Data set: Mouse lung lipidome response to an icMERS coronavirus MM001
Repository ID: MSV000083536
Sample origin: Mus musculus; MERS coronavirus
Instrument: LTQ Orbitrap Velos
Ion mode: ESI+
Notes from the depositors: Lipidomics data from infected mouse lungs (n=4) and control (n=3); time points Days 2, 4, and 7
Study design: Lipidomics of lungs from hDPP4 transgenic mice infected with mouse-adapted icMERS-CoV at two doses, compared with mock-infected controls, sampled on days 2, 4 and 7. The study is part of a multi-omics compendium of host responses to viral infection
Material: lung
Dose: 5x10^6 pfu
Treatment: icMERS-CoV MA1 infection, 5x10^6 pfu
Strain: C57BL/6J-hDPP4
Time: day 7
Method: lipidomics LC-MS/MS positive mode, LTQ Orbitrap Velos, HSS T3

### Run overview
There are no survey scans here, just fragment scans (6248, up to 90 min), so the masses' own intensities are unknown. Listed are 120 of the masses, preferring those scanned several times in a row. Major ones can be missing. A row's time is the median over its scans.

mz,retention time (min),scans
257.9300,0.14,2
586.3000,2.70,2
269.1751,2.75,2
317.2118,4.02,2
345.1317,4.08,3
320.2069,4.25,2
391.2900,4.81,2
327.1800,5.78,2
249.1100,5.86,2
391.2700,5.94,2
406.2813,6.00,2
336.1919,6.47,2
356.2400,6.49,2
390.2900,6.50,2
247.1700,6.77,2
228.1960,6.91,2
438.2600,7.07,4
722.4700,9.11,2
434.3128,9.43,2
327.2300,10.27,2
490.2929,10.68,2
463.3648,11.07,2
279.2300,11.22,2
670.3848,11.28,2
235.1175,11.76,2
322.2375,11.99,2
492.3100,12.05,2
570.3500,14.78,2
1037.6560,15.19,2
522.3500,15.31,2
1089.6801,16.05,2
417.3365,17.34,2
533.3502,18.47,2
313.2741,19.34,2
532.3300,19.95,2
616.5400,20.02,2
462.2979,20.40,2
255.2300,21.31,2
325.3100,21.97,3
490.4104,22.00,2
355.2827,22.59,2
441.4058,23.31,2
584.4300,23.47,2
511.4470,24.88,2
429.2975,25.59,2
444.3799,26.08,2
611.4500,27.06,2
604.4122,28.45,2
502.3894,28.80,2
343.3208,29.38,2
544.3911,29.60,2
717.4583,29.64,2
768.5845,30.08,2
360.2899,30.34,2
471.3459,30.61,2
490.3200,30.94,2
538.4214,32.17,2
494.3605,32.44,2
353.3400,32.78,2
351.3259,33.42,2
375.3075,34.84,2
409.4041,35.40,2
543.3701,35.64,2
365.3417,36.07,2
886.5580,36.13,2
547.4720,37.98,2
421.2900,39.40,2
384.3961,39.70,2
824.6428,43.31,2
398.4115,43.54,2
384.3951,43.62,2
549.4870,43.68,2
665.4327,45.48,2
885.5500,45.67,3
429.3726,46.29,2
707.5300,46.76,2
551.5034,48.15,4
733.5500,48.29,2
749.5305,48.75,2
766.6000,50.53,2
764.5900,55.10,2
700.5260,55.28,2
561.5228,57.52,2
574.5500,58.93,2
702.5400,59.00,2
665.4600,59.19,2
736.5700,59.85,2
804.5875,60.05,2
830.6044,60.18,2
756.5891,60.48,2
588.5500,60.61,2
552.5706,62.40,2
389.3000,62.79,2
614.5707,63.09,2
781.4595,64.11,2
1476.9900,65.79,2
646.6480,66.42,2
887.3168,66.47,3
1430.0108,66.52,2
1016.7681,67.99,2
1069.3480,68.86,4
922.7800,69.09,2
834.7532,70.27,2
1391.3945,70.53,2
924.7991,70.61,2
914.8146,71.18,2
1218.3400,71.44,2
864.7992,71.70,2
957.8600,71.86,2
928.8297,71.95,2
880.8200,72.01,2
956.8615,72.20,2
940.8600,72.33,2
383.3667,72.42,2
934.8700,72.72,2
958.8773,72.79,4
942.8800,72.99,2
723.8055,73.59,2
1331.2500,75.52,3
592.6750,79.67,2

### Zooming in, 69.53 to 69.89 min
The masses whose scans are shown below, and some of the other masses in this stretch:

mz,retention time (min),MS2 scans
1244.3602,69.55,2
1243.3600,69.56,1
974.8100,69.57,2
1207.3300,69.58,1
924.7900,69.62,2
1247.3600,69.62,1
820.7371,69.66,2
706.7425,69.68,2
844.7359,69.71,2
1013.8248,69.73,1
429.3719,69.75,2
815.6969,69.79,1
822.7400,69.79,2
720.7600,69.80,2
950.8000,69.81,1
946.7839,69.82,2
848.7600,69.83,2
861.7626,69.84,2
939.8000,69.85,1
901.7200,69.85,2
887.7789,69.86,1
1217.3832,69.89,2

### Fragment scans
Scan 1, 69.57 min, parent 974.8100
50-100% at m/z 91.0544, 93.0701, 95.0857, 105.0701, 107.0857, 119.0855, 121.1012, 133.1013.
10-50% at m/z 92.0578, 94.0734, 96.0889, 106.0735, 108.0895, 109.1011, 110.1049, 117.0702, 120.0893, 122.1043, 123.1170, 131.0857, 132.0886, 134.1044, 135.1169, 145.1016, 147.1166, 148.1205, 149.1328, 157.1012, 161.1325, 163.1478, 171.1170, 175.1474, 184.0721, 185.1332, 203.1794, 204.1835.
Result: Tentative: TG 60:9 (C63H104O6, [M+NH4]+). Sum composition; the individual chains are not resolved. Compound class: triacylglycerol.
Peak assignments: m/z 203.1794 C15H23+; m/z 185.1332 C14H17+; m/z 175.1474 C13H19+; m/z 171.1170 C13H15+; m/z 163.1478 C12H19+; m/z 161.1325 C12H17+; m/z 157.1012 C12H13+; m/z 149.1328 C11H17+; m/z 147.1166 C11H15+; m/z 145.1016 C11H13+; m/z 135.1169 C10H15+; m/z 133.1013 C10H13+; m/z 131.0857 C10H11+; m/z 123.1170 C9H15+; m/z 121.1012 C9H13+; m/z 119.0855 C9H11+; m/z 117.0702 C9H9+; m/z 109.1011 C8H13+; m/z 107.0857 C8H11+; m/z 105.0701 C8H9+; m/z 95.0857 C7H11+; m/z 93.0701 C7H9+; m/z 91.0544 C7H7+

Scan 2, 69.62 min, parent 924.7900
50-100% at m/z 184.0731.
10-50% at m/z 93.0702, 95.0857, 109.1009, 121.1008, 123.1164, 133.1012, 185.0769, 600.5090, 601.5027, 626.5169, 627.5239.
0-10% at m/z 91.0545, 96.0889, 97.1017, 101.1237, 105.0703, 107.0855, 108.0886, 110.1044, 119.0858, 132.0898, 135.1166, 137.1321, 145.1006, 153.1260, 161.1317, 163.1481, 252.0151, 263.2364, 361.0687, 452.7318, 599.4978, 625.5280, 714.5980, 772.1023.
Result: Small ions: 163.1481 C12H19+, 137.1321 C10H17+, 135.1166 C10H15+, 133.1012 C10H13+, 121.1008 C9H13+, 119.0858 C9H11+, 109.1009 C8H13+, 107.0855 C8H11+, 105.0703 C8H9+, 97.1017 C7H13+, 95.0857 C7H11+, 93.0702 C7H9+, 91.0545 C7H7+. No confident formula. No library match.

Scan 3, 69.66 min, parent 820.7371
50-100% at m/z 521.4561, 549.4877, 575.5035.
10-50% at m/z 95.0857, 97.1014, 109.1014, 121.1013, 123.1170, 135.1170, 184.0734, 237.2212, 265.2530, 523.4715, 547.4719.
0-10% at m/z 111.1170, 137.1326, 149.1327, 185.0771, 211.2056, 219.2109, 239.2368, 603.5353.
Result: [M+NH4]+ of TG 48:2, C51H94O6 (rule-based lipid annotation).
Peak assignments: m/z 603.5353 C39H71O4+; m/z 575.5035 C37H67O4+; m/z 549.4877 C35H65O4+; m/z 547.4719 C35H63O4+; m/z 523.4715 C33H63O4+; m/z 521.4561 C33H61O4+; m/z 265.2530 C18H33O+; m/z 239.2368 C16H31O+; m/z 237.2212 C16H29O+; m/z 219.2109 C16H27+; m/z 211.2056 C14H27O+; m/z 149.1327 C11H17+; m/z 137.1326 C10H17+; m/z 135.1170 C10H15+; m/z 123.1170 C9H15+; m/z 121.1013 C9H13+; m/z 111.1170 C8H15+; m/z 109.1014 C8H13+; m/z 97.1014 C7H13+; m/z 95.0857 C7H11+

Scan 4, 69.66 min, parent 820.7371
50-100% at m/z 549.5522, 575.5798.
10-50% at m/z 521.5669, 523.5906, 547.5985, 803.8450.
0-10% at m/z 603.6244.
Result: Composition C51H98NO6+; not identified further. (p = 0.96). Likely class: Glycerolipids. A better scan would help confirm this.
Peak assignments: m/z 575.5798 C39H75O2+; m/z 521.5669 C36H73O+

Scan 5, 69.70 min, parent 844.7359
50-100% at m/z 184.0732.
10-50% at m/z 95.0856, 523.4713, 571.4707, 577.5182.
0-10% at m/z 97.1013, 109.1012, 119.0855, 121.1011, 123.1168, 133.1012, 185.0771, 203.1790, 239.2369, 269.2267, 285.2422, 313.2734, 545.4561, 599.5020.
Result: Level 3: TG 50:4 | C53H94O6 | [M+NH4]+.
Peak assignments: m/z 599.5020 C39H67O4+; m/z 577.5182 C37H69O4+; m/z 571.4707 C37H63O4+; m/z 545.4561 C35H61O4+; m/z 523.4713 C33H63O4+; m/z 313.2734 C19H37O3+; m/z 285.2422 C17H33O3+; m/z 269.2267 C20H29+; m/z 239.2369 C16H31O+; m/z 203.1790 C15H23+; m/z 133.1012 C10H13+; m/z 123.1168 C9H15+; m/z 121.1011 C9H13+; m/z 119.0855 C9H11+; m/z 109.1012 C8H13+; m/z 97.1013 C7H13+; m/z 95.0856 C7H11+

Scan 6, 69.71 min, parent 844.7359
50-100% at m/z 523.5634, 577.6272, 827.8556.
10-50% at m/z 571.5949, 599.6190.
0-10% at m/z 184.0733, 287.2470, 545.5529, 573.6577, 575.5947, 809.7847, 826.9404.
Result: Composition C53H98NO6+; not identified further. A better scan would help confirm this.

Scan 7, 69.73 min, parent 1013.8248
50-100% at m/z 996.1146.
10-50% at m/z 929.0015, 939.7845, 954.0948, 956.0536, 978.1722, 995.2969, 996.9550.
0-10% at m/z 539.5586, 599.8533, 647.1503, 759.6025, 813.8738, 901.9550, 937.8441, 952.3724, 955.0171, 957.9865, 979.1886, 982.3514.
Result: Tentative composition C65H109N2O6+. This ion alone may not settle the call.

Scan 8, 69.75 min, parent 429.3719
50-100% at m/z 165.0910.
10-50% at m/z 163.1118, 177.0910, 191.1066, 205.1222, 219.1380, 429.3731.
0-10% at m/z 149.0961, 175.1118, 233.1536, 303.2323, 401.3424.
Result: Composition C29H49O2+; not identified further. (p = 0.99). Likely class: Prenol lipids.
Peak assignments: m/z 429.3731 precursor; m/z 401.3424 C27H45O2+ (loss of C2H4); m/z 303.2323 C20H31O2+; m/z 233.1536 C15H21O2+; m/z 219.1380 C14H19O2+; m/z 205.1222 C13H17O2+; m/z 191.1066 C12H15O2+; m/z 177.0910 C11H13O2+; m/z 175.1118 C12H15O+; m/z 165.0910 C10H13O2+; m/z 163.1118 C11H15O+; m/z 149.0961 C10H13O+

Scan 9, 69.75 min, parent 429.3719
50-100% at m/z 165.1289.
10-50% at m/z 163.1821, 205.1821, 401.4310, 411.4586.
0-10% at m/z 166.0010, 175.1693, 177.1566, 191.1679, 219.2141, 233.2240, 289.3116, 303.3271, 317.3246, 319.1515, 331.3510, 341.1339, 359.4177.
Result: Tentative composition C29H49O2+.

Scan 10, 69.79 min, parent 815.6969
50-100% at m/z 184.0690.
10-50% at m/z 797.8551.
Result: Tentative composition C47H96N2O6P+.

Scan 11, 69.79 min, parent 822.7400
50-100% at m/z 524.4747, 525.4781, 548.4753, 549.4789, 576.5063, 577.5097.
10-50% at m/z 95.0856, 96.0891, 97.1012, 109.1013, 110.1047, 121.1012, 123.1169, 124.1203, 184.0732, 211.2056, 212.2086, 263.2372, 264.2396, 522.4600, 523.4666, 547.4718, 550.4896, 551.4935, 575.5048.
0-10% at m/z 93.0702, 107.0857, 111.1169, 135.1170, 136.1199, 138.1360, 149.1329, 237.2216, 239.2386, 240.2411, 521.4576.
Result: Small ions: 149.1329 C11H17+, 135.1170 C10H15+, 123.1169 C9H15+, 121.1012 C9H13+, 111.1169 C8H15+, 109.1013 C8H13+, 107.0857 C8H11+, 97.1012 C7H13+, 95.0856 C7H11+, 93.0702 C7H9+. No confident formula. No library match.

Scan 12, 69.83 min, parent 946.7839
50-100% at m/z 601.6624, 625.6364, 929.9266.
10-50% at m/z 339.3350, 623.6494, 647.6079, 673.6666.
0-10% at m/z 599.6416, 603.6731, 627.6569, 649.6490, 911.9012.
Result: Tentative composition C61H104NO6+. (p = 0.80). Likely class: Glycerolipids.
Peak assignments: m/z 673.6666 C49H85+; m/z 649.6490 C43H85O3+; m/z 623.6494 C45H83+; m/z 601.6624 C43H85+

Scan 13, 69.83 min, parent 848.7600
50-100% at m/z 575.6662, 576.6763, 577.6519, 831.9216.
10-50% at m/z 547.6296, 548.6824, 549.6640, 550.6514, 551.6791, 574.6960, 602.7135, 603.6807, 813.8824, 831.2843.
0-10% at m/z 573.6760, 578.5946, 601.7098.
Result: Tentative composition C53H100NO6+. What was isolated is the M+2 isotope of that ion.

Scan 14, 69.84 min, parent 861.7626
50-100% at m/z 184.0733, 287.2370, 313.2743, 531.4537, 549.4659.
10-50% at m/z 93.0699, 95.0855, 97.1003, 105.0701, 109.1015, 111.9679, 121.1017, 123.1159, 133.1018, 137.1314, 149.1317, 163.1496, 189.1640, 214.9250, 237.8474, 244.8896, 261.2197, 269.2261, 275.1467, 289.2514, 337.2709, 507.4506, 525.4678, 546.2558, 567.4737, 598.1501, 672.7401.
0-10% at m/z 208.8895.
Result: Small ions: 133.1018 C10H13+, 121.1017 C9H13+, 109.1015 C8H13+, 105.0701 C8H9+, 97.1003 C7H13+, 95.0855 C7H11+, 93.0699 C7H9+. No confident formula. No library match.

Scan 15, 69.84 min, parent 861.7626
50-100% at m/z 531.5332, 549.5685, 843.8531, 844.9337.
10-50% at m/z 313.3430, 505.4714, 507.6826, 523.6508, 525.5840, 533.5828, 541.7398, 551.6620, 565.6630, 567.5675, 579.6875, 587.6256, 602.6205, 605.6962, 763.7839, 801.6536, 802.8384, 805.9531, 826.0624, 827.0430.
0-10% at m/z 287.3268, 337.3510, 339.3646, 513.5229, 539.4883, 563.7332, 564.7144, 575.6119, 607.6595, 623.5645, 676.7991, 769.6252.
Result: Tentative composition C53H101N2O6+. This ion alone may not settle the call.

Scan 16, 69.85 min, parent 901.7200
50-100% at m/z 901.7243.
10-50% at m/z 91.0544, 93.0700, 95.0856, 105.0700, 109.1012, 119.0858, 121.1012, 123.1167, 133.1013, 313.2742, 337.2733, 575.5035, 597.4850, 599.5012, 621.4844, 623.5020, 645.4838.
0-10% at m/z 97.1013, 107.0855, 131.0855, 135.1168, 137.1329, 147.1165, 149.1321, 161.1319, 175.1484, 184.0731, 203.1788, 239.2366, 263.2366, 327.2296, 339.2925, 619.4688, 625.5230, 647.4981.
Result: Tentative composition C57H98NaO6+.
Peak assignments: m/z 901.7243 precursor; m/z 647.4981 C41H68NaO4+; m/z 645.4838 C41H66NaO4+; m/z 625.5230 C41H69O4+; m/z 313.2742 C19H37O3+; m/z 239.2366 C16H31O+; m/z 203.1788 C15H23+; m/z 175.1484 C13H19+; m/z 161.1319 C12H17+; m/z 149.1321 C11H17+; m/z 147.1165 C11H15+; m/z 137.1329 C10H17+; m/z 135.1168 C10H15+; m/z 133.1013 C10H13+; m/z 131.0855 C10H11+; m/z 123.1167 C9H15+; m/z 121.1012 C9H13+; m/z 119.0858 C9H11+; m/z 109.1012 C8H13+; m/z 107.0855 C8H11+; m/z 105.0700 C8H9+; m/z 97.1013 C7H13+; m/z 95.0856 C7H11+; m/z 93.0700 C7H9+; m/z 91.0544 C7H7+

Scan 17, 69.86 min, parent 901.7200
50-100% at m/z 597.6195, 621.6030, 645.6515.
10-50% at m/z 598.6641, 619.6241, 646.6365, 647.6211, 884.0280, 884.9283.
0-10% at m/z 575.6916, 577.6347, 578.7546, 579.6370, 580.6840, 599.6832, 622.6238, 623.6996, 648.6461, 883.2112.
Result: Tentative composition C57H98NaO6+.
Peak assignments: m/z 597.6195 C39H81O3+

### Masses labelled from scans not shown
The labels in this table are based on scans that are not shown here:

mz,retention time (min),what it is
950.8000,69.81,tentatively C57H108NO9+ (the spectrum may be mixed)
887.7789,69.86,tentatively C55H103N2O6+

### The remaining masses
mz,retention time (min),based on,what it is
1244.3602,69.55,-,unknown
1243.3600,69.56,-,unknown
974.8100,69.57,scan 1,"tentatively TG 60:9 or an isomer, C63H104O6 [M+NH4]+"
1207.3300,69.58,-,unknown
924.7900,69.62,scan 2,unknown
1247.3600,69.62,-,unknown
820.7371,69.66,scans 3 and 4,"TG 48:2, C51H94O6 [M+NH4]+"
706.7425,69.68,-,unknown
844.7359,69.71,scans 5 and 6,"TG 50:4, C53H94O6 [M+NH4]+"
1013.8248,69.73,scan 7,tentatively C65H109N2O6+
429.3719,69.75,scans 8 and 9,C29H49O2+
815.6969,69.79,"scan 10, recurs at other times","tentatively C47H96N2O6P+ (perhaps background, or a peak's tail)"
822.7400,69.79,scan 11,unknown
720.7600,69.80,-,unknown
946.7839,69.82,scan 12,tentatively C61H104NO6+
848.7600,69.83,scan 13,perhaps an isotope peak of C53H100NO6+
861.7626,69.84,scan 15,tentatively C53H101N2O6+
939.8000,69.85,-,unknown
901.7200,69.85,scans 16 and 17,tentatively C57H98NaO6+
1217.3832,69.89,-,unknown